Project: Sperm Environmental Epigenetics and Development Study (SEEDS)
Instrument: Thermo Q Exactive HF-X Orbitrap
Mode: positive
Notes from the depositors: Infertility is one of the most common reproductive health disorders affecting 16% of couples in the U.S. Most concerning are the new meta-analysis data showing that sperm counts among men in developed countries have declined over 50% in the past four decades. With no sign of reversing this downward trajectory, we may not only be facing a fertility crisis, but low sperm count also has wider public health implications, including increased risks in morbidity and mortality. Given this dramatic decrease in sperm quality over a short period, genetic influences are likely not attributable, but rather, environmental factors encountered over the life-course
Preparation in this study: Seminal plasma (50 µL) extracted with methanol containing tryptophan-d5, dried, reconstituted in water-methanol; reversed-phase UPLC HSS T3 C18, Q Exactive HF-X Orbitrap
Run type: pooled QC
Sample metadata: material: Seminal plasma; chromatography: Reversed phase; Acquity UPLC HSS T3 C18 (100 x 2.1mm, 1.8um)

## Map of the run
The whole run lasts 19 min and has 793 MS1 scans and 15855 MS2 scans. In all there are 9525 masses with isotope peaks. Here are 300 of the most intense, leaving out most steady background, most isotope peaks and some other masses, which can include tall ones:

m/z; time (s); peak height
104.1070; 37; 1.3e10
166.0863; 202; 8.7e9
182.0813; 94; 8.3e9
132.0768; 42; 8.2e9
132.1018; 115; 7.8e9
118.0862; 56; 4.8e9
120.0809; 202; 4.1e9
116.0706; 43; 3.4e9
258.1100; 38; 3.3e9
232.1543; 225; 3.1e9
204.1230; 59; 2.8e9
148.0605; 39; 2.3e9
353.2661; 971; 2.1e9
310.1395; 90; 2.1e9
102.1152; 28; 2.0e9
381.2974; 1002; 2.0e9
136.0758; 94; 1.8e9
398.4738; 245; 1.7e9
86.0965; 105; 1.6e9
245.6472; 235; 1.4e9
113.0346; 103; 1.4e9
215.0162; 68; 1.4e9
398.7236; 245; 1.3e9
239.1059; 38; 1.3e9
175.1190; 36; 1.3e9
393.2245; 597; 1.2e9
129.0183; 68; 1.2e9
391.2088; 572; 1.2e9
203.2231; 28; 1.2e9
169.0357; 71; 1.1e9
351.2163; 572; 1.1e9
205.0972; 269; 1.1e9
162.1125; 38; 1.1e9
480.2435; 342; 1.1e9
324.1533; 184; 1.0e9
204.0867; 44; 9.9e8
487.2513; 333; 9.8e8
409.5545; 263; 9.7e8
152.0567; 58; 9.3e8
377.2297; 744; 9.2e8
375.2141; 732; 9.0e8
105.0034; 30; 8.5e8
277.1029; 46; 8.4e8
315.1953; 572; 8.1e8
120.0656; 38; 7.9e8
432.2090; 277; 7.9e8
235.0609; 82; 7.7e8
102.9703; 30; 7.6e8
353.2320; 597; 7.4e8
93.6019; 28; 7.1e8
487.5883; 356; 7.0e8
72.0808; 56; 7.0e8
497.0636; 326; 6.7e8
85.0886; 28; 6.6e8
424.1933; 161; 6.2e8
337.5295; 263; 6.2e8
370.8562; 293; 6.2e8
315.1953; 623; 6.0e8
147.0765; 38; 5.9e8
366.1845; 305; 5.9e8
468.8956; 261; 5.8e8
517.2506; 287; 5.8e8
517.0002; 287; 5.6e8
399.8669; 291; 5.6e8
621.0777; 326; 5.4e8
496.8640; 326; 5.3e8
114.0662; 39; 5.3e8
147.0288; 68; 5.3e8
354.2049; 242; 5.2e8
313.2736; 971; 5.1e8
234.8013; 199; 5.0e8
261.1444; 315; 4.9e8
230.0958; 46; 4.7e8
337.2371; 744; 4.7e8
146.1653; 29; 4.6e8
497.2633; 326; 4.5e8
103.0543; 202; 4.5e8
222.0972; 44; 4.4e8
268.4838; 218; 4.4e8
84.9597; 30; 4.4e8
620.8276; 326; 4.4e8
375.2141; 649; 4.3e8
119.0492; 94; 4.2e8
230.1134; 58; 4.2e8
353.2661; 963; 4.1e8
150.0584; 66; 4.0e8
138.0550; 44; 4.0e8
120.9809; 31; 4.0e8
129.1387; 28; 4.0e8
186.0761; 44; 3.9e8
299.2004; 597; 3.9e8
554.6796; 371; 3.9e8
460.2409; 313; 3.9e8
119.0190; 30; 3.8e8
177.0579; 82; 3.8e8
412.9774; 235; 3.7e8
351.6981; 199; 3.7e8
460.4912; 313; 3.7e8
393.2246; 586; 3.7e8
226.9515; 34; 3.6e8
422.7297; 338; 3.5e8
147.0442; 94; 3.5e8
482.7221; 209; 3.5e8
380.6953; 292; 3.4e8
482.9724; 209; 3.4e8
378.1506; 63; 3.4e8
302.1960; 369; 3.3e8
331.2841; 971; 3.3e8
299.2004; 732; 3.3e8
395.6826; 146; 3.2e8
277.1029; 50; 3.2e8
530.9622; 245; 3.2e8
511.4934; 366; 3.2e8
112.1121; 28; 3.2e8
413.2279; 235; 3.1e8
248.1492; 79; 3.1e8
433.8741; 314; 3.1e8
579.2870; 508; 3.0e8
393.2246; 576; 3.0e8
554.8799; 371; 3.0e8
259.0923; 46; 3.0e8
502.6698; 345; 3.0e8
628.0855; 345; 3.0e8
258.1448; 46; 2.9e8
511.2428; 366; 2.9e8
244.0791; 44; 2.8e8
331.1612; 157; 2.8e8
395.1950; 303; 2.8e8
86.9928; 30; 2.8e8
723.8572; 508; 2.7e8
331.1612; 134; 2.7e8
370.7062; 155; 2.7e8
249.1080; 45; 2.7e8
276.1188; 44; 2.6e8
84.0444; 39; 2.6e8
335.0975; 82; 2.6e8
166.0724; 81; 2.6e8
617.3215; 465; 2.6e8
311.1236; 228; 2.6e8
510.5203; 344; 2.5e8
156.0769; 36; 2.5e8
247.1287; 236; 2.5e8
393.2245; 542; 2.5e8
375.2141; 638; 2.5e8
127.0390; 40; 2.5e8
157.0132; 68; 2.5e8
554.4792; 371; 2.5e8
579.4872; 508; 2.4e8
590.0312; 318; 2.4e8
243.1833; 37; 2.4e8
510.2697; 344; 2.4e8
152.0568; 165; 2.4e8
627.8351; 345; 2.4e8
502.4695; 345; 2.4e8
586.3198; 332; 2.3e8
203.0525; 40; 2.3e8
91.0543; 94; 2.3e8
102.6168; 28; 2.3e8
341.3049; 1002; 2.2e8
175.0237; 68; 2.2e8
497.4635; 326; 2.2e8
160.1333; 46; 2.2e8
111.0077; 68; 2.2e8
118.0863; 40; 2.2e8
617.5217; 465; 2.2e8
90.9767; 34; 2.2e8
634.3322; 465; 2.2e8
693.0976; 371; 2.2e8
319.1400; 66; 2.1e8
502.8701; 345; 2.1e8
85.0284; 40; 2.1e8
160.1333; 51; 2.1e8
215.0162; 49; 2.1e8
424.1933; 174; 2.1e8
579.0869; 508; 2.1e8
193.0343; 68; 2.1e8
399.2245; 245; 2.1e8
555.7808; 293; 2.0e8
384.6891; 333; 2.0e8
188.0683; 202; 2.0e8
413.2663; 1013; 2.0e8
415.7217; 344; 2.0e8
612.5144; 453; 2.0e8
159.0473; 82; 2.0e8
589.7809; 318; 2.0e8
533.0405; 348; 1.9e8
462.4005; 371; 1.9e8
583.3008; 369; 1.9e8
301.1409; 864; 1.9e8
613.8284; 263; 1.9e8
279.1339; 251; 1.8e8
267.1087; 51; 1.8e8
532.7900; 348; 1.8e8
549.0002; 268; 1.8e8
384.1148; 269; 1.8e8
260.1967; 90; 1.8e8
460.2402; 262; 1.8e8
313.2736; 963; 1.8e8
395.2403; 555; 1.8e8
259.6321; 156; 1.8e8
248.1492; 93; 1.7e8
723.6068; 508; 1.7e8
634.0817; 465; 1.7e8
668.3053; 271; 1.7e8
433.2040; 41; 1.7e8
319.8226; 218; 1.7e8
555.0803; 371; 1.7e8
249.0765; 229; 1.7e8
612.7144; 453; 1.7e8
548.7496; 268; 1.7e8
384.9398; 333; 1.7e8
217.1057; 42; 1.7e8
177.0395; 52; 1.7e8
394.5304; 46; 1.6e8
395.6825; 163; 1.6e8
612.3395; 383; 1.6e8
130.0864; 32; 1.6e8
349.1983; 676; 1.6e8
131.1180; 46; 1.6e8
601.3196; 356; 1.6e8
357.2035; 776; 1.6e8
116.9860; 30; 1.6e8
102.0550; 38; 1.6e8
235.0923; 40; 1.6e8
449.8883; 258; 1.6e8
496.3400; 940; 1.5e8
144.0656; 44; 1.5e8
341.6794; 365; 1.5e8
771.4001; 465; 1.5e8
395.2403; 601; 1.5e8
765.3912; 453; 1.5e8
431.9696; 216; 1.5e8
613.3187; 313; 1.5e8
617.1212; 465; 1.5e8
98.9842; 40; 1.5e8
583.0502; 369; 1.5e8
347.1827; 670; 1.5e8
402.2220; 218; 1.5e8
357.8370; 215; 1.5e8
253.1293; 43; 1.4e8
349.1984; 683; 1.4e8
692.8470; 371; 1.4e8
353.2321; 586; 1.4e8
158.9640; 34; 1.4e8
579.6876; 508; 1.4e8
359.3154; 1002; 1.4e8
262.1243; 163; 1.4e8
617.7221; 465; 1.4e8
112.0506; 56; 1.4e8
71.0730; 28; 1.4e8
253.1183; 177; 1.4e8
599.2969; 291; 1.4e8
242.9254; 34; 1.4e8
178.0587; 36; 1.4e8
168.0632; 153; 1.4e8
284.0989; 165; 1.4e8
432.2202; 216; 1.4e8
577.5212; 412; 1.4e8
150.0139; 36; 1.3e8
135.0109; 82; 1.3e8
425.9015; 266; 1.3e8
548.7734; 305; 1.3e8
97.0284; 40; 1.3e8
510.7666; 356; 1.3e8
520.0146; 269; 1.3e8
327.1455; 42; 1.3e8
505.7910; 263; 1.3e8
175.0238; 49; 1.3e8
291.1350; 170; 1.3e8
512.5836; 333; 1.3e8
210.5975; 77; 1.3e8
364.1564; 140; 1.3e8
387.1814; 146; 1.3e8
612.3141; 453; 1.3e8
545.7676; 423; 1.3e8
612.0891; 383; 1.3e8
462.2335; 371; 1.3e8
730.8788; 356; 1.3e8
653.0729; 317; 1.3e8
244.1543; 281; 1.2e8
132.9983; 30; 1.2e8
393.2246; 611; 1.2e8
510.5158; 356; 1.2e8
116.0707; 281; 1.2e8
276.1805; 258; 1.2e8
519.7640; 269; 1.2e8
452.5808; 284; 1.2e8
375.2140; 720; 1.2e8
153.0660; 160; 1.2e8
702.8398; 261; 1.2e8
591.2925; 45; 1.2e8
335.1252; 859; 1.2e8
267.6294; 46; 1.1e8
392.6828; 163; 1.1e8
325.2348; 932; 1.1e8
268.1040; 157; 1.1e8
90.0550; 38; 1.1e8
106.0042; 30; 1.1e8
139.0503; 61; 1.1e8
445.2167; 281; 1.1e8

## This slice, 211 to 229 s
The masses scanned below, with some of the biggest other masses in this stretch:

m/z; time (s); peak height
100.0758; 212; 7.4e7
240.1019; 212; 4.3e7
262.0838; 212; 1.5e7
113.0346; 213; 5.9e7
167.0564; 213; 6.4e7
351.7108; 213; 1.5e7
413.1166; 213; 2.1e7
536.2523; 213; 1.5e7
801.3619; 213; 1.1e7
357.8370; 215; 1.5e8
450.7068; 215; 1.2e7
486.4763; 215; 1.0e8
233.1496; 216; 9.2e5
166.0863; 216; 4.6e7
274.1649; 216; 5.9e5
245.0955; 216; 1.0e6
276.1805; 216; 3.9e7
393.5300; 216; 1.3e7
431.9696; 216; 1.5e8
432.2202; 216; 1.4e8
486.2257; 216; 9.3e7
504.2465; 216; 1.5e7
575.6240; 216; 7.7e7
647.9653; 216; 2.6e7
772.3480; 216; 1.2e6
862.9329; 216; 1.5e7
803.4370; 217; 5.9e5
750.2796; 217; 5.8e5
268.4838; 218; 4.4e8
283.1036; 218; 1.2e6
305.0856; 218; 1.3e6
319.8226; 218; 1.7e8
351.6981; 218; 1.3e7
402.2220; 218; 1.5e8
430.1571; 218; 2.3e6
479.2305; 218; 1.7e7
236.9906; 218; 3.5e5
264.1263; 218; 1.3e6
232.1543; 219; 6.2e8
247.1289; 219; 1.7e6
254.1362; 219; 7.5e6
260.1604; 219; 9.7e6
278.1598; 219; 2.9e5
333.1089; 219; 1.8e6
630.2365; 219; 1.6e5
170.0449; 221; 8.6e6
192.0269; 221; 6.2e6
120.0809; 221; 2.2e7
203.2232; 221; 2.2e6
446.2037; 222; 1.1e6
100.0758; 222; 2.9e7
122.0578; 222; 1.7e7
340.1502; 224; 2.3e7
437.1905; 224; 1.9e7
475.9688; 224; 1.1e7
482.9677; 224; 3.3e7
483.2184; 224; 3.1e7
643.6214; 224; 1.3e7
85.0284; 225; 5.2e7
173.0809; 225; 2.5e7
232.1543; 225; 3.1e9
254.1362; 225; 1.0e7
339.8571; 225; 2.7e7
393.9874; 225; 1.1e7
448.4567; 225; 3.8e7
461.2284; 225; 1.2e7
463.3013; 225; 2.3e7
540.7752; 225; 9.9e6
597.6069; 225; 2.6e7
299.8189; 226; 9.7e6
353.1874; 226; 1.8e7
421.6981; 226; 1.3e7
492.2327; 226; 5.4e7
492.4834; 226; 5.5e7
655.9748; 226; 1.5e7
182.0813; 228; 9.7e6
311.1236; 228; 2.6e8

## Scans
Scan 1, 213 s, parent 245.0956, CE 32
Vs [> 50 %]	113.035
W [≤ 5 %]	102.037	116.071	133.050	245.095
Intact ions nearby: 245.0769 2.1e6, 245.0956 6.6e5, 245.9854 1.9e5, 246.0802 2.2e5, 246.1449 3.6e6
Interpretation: Ion formula probably C10H17N2O3S+. Confidence 0.71. The spectrum may be mixed.
Peak assignments:
- 245.095 = C10H17N2O3S+ precursor
- 113.035 = C4H5N2O2+ (loss of C6H12OS)

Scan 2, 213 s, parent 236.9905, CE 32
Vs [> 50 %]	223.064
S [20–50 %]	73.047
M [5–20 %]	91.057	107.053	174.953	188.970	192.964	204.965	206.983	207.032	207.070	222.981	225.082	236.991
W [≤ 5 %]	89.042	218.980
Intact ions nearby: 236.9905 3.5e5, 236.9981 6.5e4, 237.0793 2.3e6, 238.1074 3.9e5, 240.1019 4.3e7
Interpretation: Likely siloxane background ion. Confidence 0.95. The spectrum may be mixed.

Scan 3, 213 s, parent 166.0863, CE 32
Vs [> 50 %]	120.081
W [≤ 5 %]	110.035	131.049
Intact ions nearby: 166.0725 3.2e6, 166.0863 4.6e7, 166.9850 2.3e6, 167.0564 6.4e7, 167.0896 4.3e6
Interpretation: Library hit: Phenylalanine; C9H11NO2; [M+H]+; NC(Cc1ccccc1)C(=O)O. Belongs to Organic acids and derivatives > Carboxylic acids and derivatives.
Peak assignments:
- 131.049 = C9H7O+ (loss of H2O + NH3)
- 120.081 = C8H10N+ (loss of CH2O2)

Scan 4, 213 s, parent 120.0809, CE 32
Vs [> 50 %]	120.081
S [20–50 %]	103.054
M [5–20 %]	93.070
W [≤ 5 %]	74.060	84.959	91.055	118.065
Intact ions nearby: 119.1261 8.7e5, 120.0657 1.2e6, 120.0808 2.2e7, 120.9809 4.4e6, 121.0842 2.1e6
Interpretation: Ion formula C8H10N+; adduct and structure open. Possibly formed in the source. Confidence 1.00.
Peak assignments:
- 120.081 = C8H10N+ precursor
- 103.054 = C8H7+ (loss of NH3)
- 93.070 = C7H9+ (loss of HCN)
- 91.055 = C7H7+ (loss of CH3N)

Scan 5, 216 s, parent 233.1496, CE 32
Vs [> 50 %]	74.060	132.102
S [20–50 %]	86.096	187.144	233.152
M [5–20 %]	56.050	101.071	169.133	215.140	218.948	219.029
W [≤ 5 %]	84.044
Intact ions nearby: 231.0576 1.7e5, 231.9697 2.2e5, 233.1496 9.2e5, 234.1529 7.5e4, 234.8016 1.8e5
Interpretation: Likely formula C10H20N2O4 ([M+H]+, ion C10H21N2O4+). Confidence 0.98. Class: Carboxylic acids and derivatives.
Peak assignments:
- 233.152 = C10H21N2O4+ precursor
- 215.140 = C10H19N2O3+ (loss of H2O)
- 187.144 = C9H19N2O2+ (loss of CH2O2)
- 169.133 = C9H17N2O+ (loss of CH2O2 + H2O)
- 132.102 = C6H14NO2+ (loss of C4H7NO2)
- 101.071 = C4H9N2O+ (loss of C6H12O3)
- 86.096 = C5H12N+ (loss of C5H9NO4)
- 84.044 = C4H6NO+ (loss of C6H15NO3)
- 74.060 = C3H8NO+ (loss of C7H13NO3)
- 56.050 = C3H6N+ (loss of C7H15NO4)

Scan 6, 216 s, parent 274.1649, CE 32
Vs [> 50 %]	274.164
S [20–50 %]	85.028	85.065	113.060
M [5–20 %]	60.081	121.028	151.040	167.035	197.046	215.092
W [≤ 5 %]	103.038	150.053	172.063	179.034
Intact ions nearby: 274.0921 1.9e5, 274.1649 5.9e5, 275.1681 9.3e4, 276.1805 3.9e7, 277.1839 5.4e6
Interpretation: Level 3: CAR 6:1;O | C13H23NO5 | [M+H]+.
Peak assignments:
- 274.164 = C13H24NO5+ precursor
- 215.092 = C10H15O5+ (loss of C3H9N)
- 121.028 = C7H5O2+
- 113.060 = C6H9O2+ (loss of C7H15NO3)
- 103.038 = C4H7O3+ (loss of C9H17NO2)
- 85.065 = C5H9O+ (loss of C8H15NO4)
- 85.028 = C4H5O2+ (loss of C9H19NO3)
- 60.081 = C3H10N+

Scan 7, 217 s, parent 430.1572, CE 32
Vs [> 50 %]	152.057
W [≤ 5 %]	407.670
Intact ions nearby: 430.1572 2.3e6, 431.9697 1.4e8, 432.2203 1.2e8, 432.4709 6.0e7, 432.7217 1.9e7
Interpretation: Likely formula C16H23N5O9 ([M+H]+, ion C16H24N5O9+). Confidence 0.78.
Peak assignments:
- 152.057 = C5H6N5O+

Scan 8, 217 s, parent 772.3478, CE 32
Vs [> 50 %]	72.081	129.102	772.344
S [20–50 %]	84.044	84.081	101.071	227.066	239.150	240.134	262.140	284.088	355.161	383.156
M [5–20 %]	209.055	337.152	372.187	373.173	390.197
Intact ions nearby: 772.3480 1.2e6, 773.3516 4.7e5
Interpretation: Ion formula probably C31H50N9O14+. Confidence 0.83.
Peak assignments:
- 772.344 = C31H50N9O14+ precursor
- 372.187 = C14H30NO10+
- 284.088 = C11H14N3O6+
- 262.140 = C10H20N3O5+
- 240.134 = C11H18N3O3+
- 239.150 = C11H19N4O2+
- 227.066 = C9H11N2O5+
- 129.102 = C6H13N2O+
- 101.071 = C4H9N2O+
- 84.081 = C5H10N+
- 84.044 = C4H6NO+
- 72.081 = C4H10N+

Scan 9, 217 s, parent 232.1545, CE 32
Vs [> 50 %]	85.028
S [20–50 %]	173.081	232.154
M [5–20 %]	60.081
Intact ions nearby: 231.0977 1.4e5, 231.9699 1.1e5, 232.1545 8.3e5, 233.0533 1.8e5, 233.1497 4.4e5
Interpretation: Ion formula C11H22NO4+; adduct and structure open. Confidence 1.00. Class: Fatty Acyls.
Peak assignments:
- 232.154 = C11H22NO4+ precursor
- 173.081 = C8H13O4+ (loss of C3H9N)
- 85.028 = C4H5O2+ (loss of C7H17NO2)
- 60.081 = C3H10N+ (loss of C8H12O4)

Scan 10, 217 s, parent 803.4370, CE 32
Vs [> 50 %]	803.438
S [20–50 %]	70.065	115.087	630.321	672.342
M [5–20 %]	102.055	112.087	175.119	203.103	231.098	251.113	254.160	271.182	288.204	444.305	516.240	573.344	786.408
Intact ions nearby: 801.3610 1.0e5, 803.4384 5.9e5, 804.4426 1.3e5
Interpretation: Small ions: 115.087 C5H11N2O+, 112.087 C5H10N3+, 102.055 C4H8NO2+, 70.065 C4H8N+. Commonly read as 70.065 (proline immonium), though other structures fit.

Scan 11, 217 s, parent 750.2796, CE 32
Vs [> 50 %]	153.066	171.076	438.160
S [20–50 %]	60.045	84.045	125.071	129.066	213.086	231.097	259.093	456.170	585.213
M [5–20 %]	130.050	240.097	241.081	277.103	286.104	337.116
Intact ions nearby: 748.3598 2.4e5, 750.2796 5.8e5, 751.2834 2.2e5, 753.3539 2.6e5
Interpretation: Small ions: 171.076 C7H11N2O3+, 153.066 C7H9N2O2+, 130.050 C5H8NO3+, 129.066 C5H9N2O2+, 125.071 C6H9N2O+, 84.045 C4H6NO+, 60.045 C2H6NO+. Commonly read as 84.045 (glutamate or glutamine fragment), though other structures fit.

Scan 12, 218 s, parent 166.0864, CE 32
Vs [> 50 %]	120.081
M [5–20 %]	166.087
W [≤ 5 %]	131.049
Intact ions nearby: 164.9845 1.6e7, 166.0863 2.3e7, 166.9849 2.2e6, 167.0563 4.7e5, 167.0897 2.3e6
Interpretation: Putatively Phenylalanine (C9H11NO2, [M+H]+): c1(CC(N)C(=O)O)ccccc1 No standard was run, so an isomer is possible. Class: Carboxylic acids and derivatives.
Peak assignments:
- 166.087 = C9H12NO2+ precursor
- 131.049 = C9H7O+ (loss of H2O + NH3)
- 120.081 = C8H10N+ (loss of CH2O2)

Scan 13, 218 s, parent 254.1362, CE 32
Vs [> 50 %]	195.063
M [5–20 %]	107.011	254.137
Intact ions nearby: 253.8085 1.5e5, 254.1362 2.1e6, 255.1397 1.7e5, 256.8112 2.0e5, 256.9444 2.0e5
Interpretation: Likely formula C11H21NO4 ([M+Na]+, ion C11H21NNaO4+). Confidence 0.79.
Peak assignments:
- 254.137 = C11H21NNaO4+ precursor
- 195.063 = C8H12NaO4+ (loss of C3H9N)
- 107.011 = C4H4NaO2+ (loss of C7H17NO2)

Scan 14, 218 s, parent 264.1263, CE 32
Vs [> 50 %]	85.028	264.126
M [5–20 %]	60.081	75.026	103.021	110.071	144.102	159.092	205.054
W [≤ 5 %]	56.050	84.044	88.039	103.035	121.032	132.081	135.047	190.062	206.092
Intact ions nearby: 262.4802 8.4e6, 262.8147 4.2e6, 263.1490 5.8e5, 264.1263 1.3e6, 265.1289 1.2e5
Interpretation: Ion formula C11H22NO4S+; adduct and structure open. Confidence 0.97. Class: Fatty Acyls.
Peak assignments:
- 264.126 = C11H22NO4S+ precursor
- 144.102 = C7H14NO2+ (loss of C4H8O2S)
- 121.032 = C4H9O2S+ (loss of C7H13NO2)
- 103.021 = C4H7OS+ (loss of C7H15NO3)
- 88.039 = C3H6NO2+ (loss of C8H16O2S)
- 85.028 = C4H5O2+ (loss of C7H17NO2S)
- 84.044 = C4H6NO+ (loss of C7H16O3S)
- 75.026 = C3H7S+ (loss of C8H15NO4)
- 60.081 = C3H10N+
- 56.050 = C3H6N+

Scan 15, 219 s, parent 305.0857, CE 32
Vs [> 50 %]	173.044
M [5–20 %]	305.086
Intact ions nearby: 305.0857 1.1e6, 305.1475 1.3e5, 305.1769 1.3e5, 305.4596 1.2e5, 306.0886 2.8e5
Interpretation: Likely formula C11H14N4O5 ([M+Na]+, ion C11H14N4NaO5+). A better scan would help confirm this. Confidence 0.90.
Peak assignments:
- 305.086 = C11H14N4NaO5+ precursor
- 173.044 = C6H6N4NaO+ (loss of C5H8O4)

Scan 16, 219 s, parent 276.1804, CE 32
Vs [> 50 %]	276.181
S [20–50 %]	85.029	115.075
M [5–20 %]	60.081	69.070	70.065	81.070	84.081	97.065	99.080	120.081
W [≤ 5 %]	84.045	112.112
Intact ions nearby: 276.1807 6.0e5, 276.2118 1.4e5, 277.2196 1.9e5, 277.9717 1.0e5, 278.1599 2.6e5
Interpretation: Fragments are those of a acylcarnitine. Mass fits CAR 6:0;O, C13H25NO5, as [M+H]+. Only the carbons, unsaturation and extra oxygens of the chain are known.
Peak assignments:
- 276.181 = C13H26NO5+ precursor
- 120.081 = C8H10N+
- 115.075 = C6H11O2+ (loss of C7H15NO3)
- 112.112 = C7H14N+ (loss of C6H12O5)
- 99.080 = C6H11O+ (loss of C7H15NO4)
- 97.065 = C6H9O+ (loss of C7H17NO4)
- 85.029 = C4H5O2+ (loss of C9H21NO3)
- 84.081 = C5H10N+ (loss of C8H16O5)
- 84.045 = C4H6NO+ (loss of C9H20O4)
- 81.070 = C6H9+ (loss of C7H17NO5)
- 70.065 = C4H8N+
- 69.070 = C5H9+
- 60.081 = C3H10N+

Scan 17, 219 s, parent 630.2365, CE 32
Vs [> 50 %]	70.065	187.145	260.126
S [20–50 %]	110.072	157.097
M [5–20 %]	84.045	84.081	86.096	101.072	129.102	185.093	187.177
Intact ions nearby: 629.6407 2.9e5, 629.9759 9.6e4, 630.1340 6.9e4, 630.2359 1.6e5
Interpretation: Small ions: 157.097 C7H13N2O2+, 129.102 C6H13N2O+, 110.072 C5H8N3+, 101.072 C4H9N2O+, 86.096 C5H12N+, 84.081 C5H10N+, 70.065 C4H8N+. Commonly read as 110.072 (histidine immonium), 86.096 (leucine or isoleucine immonium), 70.065 (proline immonium), though other structures fit. The spectrum may be mixed.

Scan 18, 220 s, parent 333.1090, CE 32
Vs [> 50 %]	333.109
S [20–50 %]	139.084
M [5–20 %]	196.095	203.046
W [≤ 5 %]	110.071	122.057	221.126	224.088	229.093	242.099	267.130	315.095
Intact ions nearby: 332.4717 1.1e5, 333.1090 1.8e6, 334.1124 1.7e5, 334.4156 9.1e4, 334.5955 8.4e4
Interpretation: Likely formula C11H22N2O6S ([M+Na]+, ion C11H22N2NaO6S+). Confidence 0.89. Class: Carboxylic acids and derivatives.
Candidates for C11H22N2O6S [M+Na]+, with the chance of each:
- CC(C)(CO)C(O)C(=O)NCCC(=O)NCCS(=O)O (in silico) (0.22)
- something else (0.78)
Peak assignments:
- 333.109 = C11H22N2NaO6S+ precursor
- 242.099 = C9H17NNaO5+ (loss of C2H5NOS)
- 203.046 = C5H12N2NaO3S+ (loss of C6H10O3)
- 196.095 = C8H15NNaO3+ (loss of C3H7NO3S)
- 139.084 = C5H12N2NaO+ (loss of C6H10O5S)

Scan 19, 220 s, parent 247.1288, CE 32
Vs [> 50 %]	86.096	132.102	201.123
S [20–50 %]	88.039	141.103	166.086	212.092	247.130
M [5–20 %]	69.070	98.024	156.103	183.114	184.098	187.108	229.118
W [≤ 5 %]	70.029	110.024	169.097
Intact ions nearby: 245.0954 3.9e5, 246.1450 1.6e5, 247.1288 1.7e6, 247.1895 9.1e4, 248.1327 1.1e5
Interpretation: C10H18N2O5, [M+H]+: aspartylleucine or an isomer (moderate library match). CC(C)CC(NC(=O)C(N)CC(=O)O)C(=O)O. Class: Organic acids and derivatives > Carboxylic acids and derivatives.
Peak assignments:
- 247.130 = C10H19N2O5+ precursor
- 229.118 = C10H17N2O4+ (loss of H2O)
- 212.092 = C10H14NO4+ (loss of H2O + NH3)
- 201.123 = C9H17N2O3+ (loss of CH2O2)
- 187.108 = C8H15N2O3+ (loss of C2H4O2)
- 184.098 = C9H14NO3+ (loss of CH5NO2)
- 183.114 = C9H15N2O2+ (loss of CH2O2 + H2O)
- 169.097 = C8H13N2O2+ (loss of C2H6O3)
- 166.086 = C9H12NO2+
- 156.103 = C8H14NO2+ (loss of C2H5NO3)
- 141.103 = C7H13N2O+ (loss of C3H6O4)
- 132.102 = C6H14NO2+ (loss of C4H5NO3)
- 110.024 = C5H4NO2+
- 98.024 = C4H4NO2+ (loss of C6H15NO3)
- 88.039 = C3H6NO2+ (loss of C7H13NO3)
- 86.096 = C5H12N+ (loss of C5H7NO5)
- 70.029 = C3H4NO+ (loss of C7H15NO4)
- 69.070 = C5H9+ (loss of C5H10N2O5)

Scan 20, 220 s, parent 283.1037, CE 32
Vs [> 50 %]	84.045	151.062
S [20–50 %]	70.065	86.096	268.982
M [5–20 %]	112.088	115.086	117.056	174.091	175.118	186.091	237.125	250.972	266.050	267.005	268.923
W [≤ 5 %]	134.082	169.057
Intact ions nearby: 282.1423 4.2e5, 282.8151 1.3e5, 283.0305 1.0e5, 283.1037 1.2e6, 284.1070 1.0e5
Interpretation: Appears at about the same time as scan 15, and together they fit one molecule, C11H14N4O5, as [M+Na]+ there and [M+H]+ here. That would make the ion C11H15N4O5+.
Peak assignments:
- 186.091 = C10H10N4+•
- 151.062 = C6H7N4O+ (loss of C5H8O4)
- 134.082 = C5H12NO3+ (loss of C6H3N3O2)
- 117.056 = C5H9O3+ (loss of C6H6N4O2)
- 115.086 = C5H11N2O+ (loss of C6H4N2O4)
- 112.088 = C5H10N3+ (loss of C6H5NO5)
- 86.096 = C5H12N+ (loss of C6H3N3O5)
- 84.045 = C4H6NO+ (loss of C7H9N3O4)
- 70.065 = C4H8N+

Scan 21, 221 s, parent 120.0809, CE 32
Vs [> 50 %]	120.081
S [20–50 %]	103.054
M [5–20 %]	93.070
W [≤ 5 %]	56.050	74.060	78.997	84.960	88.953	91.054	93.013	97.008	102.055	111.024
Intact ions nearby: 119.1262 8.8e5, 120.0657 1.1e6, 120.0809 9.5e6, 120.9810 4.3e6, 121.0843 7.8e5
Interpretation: Ion formula C8H10N+; adduct and structure open. Possibly formed in the source. Confidence 1.00.
Peak assignments:
- 120.081 = C8H10N+ precursor
- 103.054 = C8H7+ (loss of NH3)
- 93.070 = C7H9+ (loss of HCN)
- 91.054 = C7H7+ (loss of CH3N)

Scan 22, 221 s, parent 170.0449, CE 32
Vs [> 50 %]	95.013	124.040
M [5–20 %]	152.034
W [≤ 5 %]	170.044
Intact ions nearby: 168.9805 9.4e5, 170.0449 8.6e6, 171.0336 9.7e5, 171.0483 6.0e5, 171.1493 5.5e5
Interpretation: N-(2-furoyl)glycine, O=C(O)CNC(=O)c1ccco1; C7H7NO4, [M+H]+. No standard was run. Confidence 0.96. Class: Carboxylic acids and derivatives.
Candidates for C7H7NO4 [M+H]+, with the chance of each:
- N-(2-furoyl)glycine, O=C(O)CNC(=O)c1ccco1 (0.96)
- something else (0.04)
Peak assignments:
- 170.044 = C7H8NO4+ precursor
- 152.034 = C7H6NO3+ (loss of H2O)
- 124.040 = C6H6NO2+ (loss of CH2O2)
- 95.013 = C5H3O2+ from *C(=O)c1ccco1

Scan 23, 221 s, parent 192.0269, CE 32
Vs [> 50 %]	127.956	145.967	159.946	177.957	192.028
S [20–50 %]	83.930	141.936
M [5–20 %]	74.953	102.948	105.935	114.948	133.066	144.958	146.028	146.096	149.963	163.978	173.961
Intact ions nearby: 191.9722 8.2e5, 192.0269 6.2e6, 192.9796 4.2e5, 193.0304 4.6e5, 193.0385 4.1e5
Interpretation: Comes out with scan 22, and together they fit one molecule, C7H7NO4, as [M+H]+ there and [M+Na]+ here. So this ion is probably C7H7NNaO4+.

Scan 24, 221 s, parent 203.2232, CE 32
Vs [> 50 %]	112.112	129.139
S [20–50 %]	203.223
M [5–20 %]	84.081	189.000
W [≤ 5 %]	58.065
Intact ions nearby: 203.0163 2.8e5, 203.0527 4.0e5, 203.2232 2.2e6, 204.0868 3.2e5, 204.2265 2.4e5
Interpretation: Level 2: Spermine | C10H26N4 | [M+H]+ | NCCCNCCCCNCCCN Isomers are not excluded. Compound class: Organic nitrogen compounds > Organonitrogen compounds.
Peak assignments:
- 203.223 = C10H27N4+ precursor
- 129.139 = C7H17N2+ from *CCCCNCCCN
- 84.081 = C5H10N+
- 58.065 = C3H8N+ (loss of C7H19N3)

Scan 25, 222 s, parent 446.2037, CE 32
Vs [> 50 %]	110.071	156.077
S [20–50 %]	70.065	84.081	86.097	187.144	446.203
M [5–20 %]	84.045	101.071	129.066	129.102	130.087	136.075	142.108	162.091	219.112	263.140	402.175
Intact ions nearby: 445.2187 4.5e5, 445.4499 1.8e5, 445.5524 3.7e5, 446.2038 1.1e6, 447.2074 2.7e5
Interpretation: Ion formula probably C21H28N5O6+. Confidence 0.51.
Peak assignments:
- 446.203 = C21H28N5O6+ precursor
- 263.140 = C14H19N2O3+ (loss of C7H9N3O3)
- 219.112 = C12H15N2O2+
- 187.144 = C9H19N2O2+
- 162.091 = C10H12NO+
- 156.077 = C6H10N3O2+
- 136.075 = C8H10NO+
- 130.087 = C6H12NO2+
- 129.102 = C6H13N2O+
- 129.066 = C5H9N2O2+
- 110.071 = C5H8N3+
- 101.071 = C4H9N2O+
- 86.097 = C5H12N+
- 84.081 = C5H10N+
- 84.045 = C4H6NO+
- 70.065 = C4H8N+

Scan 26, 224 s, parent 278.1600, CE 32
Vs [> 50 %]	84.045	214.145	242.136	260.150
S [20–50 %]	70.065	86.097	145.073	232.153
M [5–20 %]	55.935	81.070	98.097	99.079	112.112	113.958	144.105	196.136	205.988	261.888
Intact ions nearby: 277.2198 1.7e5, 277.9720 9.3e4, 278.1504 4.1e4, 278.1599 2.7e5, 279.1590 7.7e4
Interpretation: Likely formula C12H23NO6 ([M+H]+, ion C12H24NO6+). Confidence 0.90. The spectrum may be mixed.
Peak assignments:
- 260.150 = C12H22NO5+ (loss of H2O)
- 112.112 = C7H14N+ (loss of C5H10O6)
- 98.097 = C6H12N+ (loss of C6H12O6)
- 86.097 = C5H12N+ (loss of C7H12O6)
- 84.045 = C4H6NO+ (loss of C8H18O5)
- 81.070 = C6H9+ (loss of C6H15NO6)
- 70.065 = C4H8N+

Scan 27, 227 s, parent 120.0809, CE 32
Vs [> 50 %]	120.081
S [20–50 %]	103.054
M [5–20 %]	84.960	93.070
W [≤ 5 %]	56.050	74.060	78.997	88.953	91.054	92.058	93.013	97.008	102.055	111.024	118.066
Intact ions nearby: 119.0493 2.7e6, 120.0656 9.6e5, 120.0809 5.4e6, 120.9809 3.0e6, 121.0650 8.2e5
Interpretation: Ion formula C8H10N+; adduct and structure open. Confidence 1.00. Class: Organonitrogen compounds. Possibly formed in the source.
Peak assignments:
- 120.081 = C8H10N+ precursor
- 103.054 = C8H7+ (loss of NH3)
- 93.070 = C7H9+ (loss of HCN)
- 91.054 = C7H7+ (loss of CH3N)
- 56.050 = C3H6N+ (loss of C5H4)

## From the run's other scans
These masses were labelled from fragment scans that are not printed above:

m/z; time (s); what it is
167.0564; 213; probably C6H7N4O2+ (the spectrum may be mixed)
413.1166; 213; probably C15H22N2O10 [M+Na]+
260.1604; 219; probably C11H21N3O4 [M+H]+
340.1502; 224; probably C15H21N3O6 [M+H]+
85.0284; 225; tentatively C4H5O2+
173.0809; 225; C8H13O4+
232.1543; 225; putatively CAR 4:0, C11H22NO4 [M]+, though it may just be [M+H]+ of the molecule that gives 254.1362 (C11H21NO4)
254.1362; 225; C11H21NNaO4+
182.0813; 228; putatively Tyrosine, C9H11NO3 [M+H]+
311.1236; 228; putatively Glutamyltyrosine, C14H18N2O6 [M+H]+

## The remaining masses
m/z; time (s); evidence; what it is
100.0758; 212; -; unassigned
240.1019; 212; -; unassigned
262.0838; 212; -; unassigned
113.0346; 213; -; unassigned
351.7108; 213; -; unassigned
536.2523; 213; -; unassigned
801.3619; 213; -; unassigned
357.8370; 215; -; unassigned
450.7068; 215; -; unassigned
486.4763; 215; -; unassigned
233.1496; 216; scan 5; probably C10H20N2O4 [M+H]+
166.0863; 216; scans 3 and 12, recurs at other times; putatively Phenylalanine, C9H11NO2 [M+H]+ (perhaps background, or a peak's tail)
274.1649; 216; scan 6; CAR 6:1;O, C13H23NO5 [M+H]+
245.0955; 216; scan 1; tentatively C10H17N2O3S+ (the spectrum may be mixed)
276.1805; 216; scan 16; CAR 6:0;O, C13H25NO5 [M+H]+
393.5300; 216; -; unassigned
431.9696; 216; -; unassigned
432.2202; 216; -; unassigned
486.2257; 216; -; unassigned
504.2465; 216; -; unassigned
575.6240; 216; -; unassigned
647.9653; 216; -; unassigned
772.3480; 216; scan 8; tentatively C31H50N9O14+
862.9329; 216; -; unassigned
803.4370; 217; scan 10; unassigned
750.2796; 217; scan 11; unassigned
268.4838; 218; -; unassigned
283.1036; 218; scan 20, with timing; probably [M+H]+ of the molecule that gives 305.0856 (C11H14N4O5)
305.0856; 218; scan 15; probably C11H14N4O5 [M+Na]+
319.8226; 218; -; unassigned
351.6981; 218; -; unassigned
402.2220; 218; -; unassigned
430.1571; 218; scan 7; probably C16H23N5O9 [M+H]+
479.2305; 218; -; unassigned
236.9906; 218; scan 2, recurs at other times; probably a siloxane background ion (perhaps background, or a peak's tail)
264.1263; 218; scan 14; C11H22NO4S+
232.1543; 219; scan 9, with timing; probably [M+H]+ of the molecule that gives 254.1362 (C11H21NO4)
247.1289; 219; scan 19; tentatively aspartylleucine or an isomer, C10H18N2O5 [M+H]+
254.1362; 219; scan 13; probably C11H21NO4 [M+Na]+
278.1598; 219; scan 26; probably C12H23NO6 [M+H]+ (the spectrum may be mixed)
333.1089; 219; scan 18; probably C11H22N2O6S [M+Na]+
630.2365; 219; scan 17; unassigned
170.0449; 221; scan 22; N-(2-furoyl)glycine, C7H7NO4 [M+H]+
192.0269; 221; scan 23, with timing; probably [M+Na]+ of the molecule that gives 170.0449 (N-(2-furoyl)glycine)
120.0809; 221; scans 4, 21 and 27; C8H10N+
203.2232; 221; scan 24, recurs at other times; putatively Spermine, C10H26N4 [M+H]+ (perhaps background, or a peak's tail)
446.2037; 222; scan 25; tentatively C21H28N5O6+
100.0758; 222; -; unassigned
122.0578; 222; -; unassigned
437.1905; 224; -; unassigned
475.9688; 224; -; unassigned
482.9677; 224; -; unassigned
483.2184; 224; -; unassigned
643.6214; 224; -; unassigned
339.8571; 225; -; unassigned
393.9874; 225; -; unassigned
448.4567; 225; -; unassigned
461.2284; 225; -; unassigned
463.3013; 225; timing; probably [2M+H]+ of the molecule that gives 254.1362 (C11H21NO4)
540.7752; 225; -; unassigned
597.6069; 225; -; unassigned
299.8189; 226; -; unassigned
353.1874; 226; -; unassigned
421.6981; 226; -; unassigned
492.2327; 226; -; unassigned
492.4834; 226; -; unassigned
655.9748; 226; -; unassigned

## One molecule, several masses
- At 218 s, 2 masses probably come from one molecule, C11H14N4O5: 305.0856 [M+Na]+ and 283.1036 [M+H]+.
- At 219 s, 2 masses probably come from one molecule, C11H21NO4: 254.1362 [M+Na]+ and 232.1543 [M+H]+.
- At 221 s, 2 masses probably come from one molecule, N-(2-furoyl)glycine (C7H7NO4): 170.0449 [M+H]+ and 192.0269 [M+Na]+.
- At 225 s, 2 masses probably come from one molecule, C11H21NO4: 254.1362 [M+Na]+ and 463.3013 [2M+H]+.